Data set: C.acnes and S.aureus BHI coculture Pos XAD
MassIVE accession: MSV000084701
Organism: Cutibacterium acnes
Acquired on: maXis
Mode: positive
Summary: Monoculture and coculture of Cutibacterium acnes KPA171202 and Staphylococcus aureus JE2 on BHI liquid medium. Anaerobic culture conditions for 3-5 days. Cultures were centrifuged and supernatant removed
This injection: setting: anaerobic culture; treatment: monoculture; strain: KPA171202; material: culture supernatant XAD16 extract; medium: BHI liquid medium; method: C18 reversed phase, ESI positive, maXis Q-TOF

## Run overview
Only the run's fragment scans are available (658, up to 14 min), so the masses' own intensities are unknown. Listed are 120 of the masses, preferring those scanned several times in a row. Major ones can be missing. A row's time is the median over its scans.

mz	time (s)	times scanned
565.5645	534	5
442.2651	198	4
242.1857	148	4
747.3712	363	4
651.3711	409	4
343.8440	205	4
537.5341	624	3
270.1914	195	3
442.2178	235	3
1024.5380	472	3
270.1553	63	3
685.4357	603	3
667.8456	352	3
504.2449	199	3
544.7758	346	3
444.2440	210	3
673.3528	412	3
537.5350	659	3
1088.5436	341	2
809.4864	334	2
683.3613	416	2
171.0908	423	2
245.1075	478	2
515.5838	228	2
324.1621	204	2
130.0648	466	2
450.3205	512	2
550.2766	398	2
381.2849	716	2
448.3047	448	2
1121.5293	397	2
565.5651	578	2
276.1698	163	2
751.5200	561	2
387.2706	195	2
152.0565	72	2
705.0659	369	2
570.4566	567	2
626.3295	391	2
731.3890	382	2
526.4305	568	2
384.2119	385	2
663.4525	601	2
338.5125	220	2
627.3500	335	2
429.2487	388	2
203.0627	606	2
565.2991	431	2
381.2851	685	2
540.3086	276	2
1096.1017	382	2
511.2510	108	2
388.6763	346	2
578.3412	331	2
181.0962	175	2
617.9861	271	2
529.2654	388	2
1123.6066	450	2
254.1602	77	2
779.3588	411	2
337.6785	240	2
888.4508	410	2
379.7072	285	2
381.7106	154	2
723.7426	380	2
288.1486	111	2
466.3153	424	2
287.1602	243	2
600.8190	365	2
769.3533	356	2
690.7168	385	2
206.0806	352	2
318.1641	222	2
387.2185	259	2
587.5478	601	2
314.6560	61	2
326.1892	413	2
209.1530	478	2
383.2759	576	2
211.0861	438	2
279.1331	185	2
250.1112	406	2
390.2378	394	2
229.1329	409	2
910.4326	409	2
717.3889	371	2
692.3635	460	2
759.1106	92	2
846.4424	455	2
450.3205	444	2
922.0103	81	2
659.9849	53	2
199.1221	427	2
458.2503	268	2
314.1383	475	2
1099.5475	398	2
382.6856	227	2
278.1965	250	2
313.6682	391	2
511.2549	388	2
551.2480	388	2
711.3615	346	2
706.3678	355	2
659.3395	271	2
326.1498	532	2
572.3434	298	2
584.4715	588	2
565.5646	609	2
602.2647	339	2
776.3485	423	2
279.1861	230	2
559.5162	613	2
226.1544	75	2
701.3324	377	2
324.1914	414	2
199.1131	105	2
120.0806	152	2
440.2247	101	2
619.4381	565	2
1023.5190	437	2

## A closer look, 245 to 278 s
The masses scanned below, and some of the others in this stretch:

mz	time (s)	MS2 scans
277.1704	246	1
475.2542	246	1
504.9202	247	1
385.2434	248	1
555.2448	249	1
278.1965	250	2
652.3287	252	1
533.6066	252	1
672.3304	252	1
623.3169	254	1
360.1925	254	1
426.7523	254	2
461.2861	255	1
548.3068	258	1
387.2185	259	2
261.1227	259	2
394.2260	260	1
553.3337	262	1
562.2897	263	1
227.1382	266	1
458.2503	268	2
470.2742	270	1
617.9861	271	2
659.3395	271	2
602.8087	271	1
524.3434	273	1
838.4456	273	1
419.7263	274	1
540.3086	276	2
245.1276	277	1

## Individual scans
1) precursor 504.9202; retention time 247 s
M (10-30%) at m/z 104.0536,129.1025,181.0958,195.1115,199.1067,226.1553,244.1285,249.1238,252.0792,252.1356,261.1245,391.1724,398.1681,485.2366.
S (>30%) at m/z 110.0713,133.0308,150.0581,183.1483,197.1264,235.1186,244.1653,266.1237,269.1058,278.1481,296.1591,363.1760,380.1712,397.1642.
No confident match or formula.

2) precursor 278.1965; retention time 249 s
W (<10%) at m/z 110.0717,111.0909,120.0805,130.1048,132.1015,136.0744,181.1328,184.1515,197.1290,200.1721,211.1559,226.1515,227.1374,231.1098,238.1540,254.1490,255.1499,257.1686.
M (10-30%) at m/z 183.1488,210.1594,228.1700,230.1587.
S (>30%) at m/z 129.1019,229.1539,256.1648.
By mass alone: 129.1019 C6H13N2O+.

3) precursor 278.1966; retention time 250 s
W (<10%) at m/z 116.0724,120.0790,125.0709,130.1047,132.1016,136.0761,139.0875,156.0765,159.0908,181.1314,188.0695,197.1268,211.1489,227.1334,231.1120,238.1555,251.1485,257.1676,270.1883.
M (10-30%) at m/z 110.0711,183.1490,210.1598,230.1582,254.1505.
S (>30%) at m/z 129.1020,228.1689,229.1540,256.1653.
By mass alone: 129.1020 C6H13N2O+, 110.0711 C5H8N3+.

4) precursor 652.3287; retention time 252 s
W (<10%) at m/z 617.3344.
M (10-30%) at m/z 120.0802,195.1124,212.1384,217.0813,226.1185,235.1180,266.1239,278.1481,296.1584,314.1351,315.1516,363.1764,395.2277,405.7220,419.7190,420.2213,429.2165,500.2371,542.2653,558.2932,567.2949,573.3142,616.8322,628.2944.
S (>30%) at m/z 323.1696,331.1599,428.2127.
By mass alone: 120.0802 C8H10N+. Often a marker: 120.0802 (phenylalanine immonium); isomers are possible.

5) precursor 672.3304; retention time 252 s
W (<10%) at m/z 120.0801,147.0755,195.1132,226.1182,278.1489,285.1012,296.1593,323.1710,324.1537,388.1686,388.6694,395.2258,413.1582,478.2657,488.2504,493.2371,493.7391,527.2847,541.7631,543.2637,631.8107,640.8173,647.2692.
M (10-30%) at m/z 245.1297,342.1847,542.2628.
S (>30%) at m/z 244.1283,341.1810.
By mass alone: 147.0755 C5H11N2O3+, 120.0801 C8H10N+.

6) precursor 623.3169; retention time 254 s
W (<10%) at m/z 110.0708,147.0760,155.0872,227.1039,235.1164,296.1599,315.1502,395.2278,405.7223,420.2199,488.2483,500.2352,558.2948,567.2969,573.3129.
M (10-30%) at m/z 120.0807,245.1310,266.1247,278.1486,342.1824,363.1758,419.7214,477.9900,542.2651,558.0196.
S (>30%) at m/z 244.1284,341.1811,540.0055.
By mass alone: 147.0760 C5H11N2O3+, 120.0807 C8H10N+, 110.0708 C5H8N3+.

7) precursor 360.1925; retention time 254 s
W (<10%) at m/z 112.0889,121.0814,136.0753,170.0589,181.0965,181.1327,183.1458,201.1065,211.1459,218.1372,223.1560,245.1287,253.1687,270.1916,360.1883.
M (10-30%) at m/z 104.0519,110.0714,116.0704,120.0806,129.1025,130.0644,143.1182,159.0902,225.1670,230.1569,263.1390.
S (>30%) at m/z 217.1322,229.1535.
Tentative composition C16H30N3O4S+. Estimated probability 0.69.
Peak assignments:
  229.1535 = C11H21N2O3+ (C5H9NOS lost)
  225.1670 = C14H25S+ (C2H5N3O4 lost)
  217.1322 = C13H17N2O+
  181.1327 = C10H17N2O+ (C6H13NO3S lost)
  181.0965 = C9H13N2O2+ (C7H17NO2S lost)
  159.0902 = C10H11N2+
  143.1182 = C7H15N2O+
  136.0753 = C8H10NO+
  130.0644 = C9H8N+
  129.1025 = C6H13N2O+
  120.0806 = C8H10N+
  116.0704 = C5H10NO2+
  110.0714 = C5H8N3+
  104.0519 = C4H10NS+

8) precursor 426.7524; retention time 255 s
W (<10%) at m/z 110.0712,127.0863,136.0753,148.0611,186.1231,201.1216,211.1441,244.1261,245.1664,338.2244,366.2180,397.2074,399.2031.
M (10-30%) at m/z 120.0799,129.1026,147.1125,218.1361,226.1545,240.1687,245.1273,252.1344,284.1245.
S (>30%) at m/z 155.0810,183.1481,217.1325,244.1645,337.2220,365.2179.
By mass alone: 155.0810 C7H11N2O2+, 148.0611 C6H6N5+, 147.1125 C6H15N2O2+, 136.0753 C8H10NO+, 120.0799 C8H10N+. Often a marker: 120.0799 (phenylalanine immonium); isomers are possible.

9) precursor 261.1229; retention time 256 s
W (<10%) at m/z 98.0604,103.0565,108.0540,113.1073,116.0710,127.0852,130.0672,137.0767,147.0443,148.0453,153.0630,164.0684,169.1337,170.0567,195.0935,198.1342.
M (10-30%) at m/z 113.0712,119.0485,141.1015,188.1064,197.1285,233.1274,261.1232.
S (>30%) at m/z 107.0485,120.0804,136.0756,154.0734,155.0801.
Likely cyclo(tyrosyl-prolyl), O=C1NC(Cc2ccc(O)cc2)C(=O)N2CCCC12 or a close isomer (C14H16N2O3, [M+H]+). Estimated probability 0.88. Class: Carboxylic acids and derivatives.
Peak assignments:
  261.1232 = C14H17N2O3+ precursor
  233.1274 = C13H17N2O2+ (CO lost)
  188.1064 = C12H14NO+ (C2H3NO2 lost)
  155.0801 = C7H11N2O2+ (C7H6O lost)
  154.0734 = C7H10N2O2+•
  147.0443 = C9H7O2+ (C5H10N2O lost)
  141.1015 = C7H13N2O+ (C7H4O2 lost)
  136.0756 = C8H10NO+ (C6H7NO2 lost)
  127.0852 = C6H11N2O+ (C8H6O2 lost)
  120.0804 = C8H10N+ (C6H7NO3 lost)
  119.0485 = C8H7O+ (C6H10N2O2 lost)
  116.0710 = C5H10NO2+ (C9H7NO lost)
  113.1073 = C6H13N2+ (C8H4O3 lost)
  113.0712 = C5H9N2O+ (C9H8O2 lost)
  107.0485 = C7H7O+ (C7H10N2O2 lost)
  98.0604 = C5H8NO+ (C9H9NO2 lost)

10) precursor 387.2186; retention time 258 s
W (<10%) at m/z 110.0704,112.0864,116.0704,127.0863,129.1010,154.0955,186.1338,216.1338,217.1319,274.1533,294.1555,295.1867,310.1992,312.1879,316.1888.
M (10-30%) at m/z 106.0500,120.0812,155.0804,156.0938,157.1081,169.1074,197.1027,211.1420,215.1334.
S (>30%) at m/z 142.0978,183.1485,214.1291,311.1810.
By mass alone: 169.1074 C7H13N4O+, 157.1081 C6H13N4O+, 155.0804 C7H11N2O2+, 127.0863 C6H11N2O+, 112.0864 C5H10N3+, 110.0704 C5H8N3+.

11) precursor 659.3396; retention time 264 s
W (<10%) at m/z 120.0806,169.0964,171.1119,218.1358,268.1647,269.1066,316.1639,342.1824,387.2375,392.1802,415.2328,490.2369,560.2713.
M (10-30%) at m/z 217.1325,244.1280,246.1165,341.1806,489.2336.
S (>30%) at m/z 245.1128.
Tentative composition C32H47N6O9+. A better scan would help confirm this. Estimated probability 0.54.
Structure candidates for C32H46N6O9 [M+H]+, most likely first:
  CC(NC(=O)C(N)C(C)C)C(=O)N1CCCC1C(=O)NC(Cc1ccccc1)C(=O)N1CCCC1C(=O)NC(CCC(=O)O)C(=O)O (35%)
  something else (65%)
Peak assignments:
  392.1802 = C19H26N3O6+
  341.1806 = C15H25N4O5+
  268.1647 = C13H22N3O3+
  244.1280 = C10H18N3O4+
  217.1325 = C13H17N2O+

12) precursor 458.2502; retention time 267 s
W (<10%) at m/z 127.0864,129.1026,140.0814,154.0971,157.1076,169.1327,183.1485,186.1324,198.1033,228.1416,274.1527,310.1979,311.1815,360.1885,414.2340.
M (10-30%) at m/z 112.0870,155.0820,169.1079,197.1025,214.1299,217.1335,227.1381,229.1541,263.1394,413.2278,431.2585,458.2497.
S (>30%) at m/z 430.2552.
C22H32N7O4+; most likely C22H31N7O4 as [M+H]+. No structure assigned. Estimated probability 0.71.
Peak assignments:
  458.2497 = C22H32N7O4+ precursor
  430.2552 = C21H32N7O3+ (CO lost)
  413.2278 = C21H29N6O3+ (CH3NO lost)
  311.1815 = C13H23N6O3+ (C9H9NO lost)
  310.1979 = C13H24N7O2+ (C9H8O2 lost)
  229.1541 = C11H21N2O3+
  227.1381 = C11H19N2O3+
  217.1335 = C13H17N2O+
  214.1299 = C8H16N5O2+
  197.1025 = C8H13N4O2+
  169.1327 = C9H17N2O+
  169.1079 = C7H13N4O+
  157.1076 = C6H13N4O+
  154.0971 = C7H12N3O+
  140.0814 = C6H10N3O+
  127.0864 = C6H11N2O+
  112.0870 = C5H10N3+

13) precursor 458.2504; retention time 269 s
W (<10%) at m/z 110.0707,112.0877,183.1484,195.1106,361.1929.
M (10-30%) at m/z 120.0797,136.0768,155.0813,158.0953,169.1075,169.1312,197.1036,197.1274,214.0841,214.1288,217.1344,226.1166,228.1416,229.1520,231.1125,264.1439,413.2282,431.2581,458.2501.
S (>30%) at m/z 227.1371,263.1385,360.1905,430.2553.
Tentative composition C22H32N7O4+. A better scan would help confirm this. Estimated probability 0.70.
Peak assignments:
  458.2501 = C22H32N7O4+ precursor
  430.2553 = C21H32N7O3+ (CO lost)
  413.2282 = C21H29N6O3+ (CH3NO lost)
  360.1905 = C19H26N3O4+ (C3H6N4 lost)
  263.1385 = C14H19N2O3+ (C8H13N5O lost)
  231.1125 = C13H15N2O2+
  227.1371 = C9H17N5O2+•
  226.1166 = C8H14N6O2+•
  214.1288 = C8H16N5O2+
  214.0841 = C11H10N4O+•
  197.1274 = C10H17N2O2+
  197.1036 = C10H15NO3+•
  183.1484 = C10H19N2O+
  169.1075 = C7H13N4O+
  158.0953 = C11H12N+
  155.0813 = C7H11N2O2+
  120.0797 = C8H10N+
  110.0707 = C5H8N3+

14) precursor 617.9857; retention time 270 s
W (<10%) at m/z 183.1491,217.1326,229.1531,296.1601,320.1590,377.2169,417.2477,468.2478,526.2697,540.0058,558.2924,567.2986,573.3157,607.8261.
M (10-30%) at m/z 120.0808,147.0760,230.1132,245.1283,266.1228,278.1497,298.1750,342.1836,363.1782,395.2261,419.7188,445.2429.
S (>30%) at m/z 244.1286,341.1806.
By mass alone: 147.0760 C5H11N2O3+, 120.0808 C8H10N+.

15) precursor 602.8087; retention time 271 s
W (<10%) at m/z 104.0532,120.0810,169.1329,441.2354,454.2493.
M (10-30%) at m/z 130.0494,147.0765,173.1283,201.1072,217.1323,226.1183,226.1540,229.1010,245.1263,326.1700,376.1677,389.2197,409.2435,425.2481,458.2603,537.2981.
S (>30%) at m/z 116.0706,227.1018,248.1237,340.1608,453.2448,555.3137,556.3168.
By mass alone: 173.1283 C8H17N2O2+, 169.1329 C9H17N2O+, 130.0494 C5H8NO3+, 116.0706 C5H10NO2+.

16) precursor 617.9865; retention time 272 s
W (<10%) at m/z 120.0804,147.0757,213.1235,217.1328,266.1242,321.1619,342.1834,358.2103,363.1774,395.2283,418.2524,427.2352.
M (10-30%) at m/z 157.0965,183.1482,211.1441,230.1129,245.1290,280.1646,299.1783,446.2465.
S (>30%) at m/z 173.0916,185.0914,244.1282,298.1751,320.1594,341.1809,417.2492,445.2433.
By mass alone: 173.0916 C7H13N2O3+, 157.0965 C7H13N2O2+, 147.0757 C5H11N2O3+, 120.0804 C8H10N+.

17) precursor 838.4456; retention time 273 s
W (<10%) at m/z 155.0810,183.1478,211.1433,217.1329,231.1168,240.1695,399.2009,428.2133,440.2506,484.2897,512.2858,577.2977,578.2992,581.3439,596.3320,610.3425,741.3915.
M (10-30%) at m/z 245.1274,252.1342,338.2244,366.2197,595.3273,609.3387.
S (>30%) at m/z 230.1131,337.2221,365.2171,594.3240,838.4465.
Tentatively CCC(C)C(NC(=O)C1CCCN1C(=O)CNC(=O)C1CCCN1C(=O)C(Cc1ccccc1)NC(=O)C1CCCN1)C(=O)N1CCCC1C(=O)NC(CC(N)=O)C(=O)O or a related isomer (C41H59N9O10, [M+H]+). Estimated probability 0.52. Class: Peptidomimetics.
Peak assignments:
  838.4465 = C41H60N9O10+ precursor
  577.2977 = C31H45O10+
  440.2506 = C21H30N9O2+
  365.2171 = C18H29N4O4+
  337.2221 = C17H29N4O3+
  252.1342 = C12H18N3O3+
  245.1274 = C14H17N2O2+
  217.1329 = C13H17N2O+
  183.1478 = C10H19N2O+
  155.0810 = C7H11N2O2+

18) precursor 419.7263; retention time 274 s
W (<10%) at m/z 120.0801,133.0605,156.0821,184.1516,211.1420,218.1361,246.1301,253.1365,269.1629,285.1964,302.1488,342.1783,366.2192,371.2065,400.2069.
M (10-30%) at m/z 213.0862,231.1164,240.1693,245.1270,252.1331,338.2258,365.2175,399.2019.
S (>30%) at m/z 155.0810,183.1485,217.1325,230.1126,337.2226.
By mass alone: 155.0810 C7H11N2O2+, 120.0801 C8H10N+.

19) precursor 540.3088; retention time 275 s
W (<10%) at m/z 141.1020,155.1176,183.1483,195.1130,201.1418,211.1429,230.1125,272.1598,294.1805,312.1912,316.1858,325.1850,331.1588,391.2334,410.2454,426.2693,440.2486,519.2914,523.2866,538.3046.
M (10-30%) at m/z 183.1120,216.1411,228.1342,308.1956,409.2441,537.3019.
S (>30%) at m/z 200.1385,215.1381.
Tentative formulas, best first: C27H46N3O6S+ 0.11. By mass alone: 155.1176 C8H15N2O+.

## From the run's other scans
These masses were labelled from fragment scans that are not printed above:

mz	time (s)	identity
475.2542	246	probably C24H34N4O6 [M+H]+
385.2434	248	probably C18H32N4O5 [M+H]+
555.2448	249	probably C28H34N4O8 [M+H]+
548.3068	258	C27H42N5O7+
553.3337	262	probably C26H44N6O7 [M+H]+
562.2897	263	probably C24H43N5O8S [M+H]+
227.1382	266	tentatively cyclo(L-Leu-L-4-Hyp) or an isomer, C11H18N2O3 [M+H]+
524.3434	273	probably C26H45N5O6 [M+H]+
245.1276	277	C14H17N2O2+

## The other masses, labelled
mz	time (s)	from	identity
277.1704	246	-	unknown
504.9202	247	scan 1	unknown
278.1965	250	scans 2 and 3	unknown
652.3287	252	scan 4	unknown
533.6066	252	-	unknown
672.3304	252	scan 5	unknown
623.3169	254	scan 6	unknown
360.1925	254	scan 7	tentatively C16H30N3O4S+
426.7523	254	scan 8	unknown
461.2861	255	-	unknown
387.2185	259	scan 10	unknown
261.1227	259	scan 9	likely cyclo(tyrosyl-prolyl) or an isomer, C14H16N2O3 [M+H]+
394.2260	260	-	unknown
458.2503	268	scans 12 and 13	probably C22H31N7O4 [M+H]+
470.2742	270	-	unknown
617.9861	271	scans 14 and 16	unknown
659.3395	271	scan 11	tentatively C32H47N6O9+
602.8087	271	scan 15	unknown
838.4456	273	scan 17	tentatively CCC(C)C(NC(=O)C1CCCN1C(=O)CNC(=O)C1CCCN1C(=O)C(Cc1ccccc1)NC(=O)C1CCCN1)C(=O)N1CCCC1C(=O)NC(CC(N)=O)C(=O)O or an isomer, C41H59N9O10 [M+H]+
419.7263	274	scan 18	unknown
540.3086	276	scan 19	unknown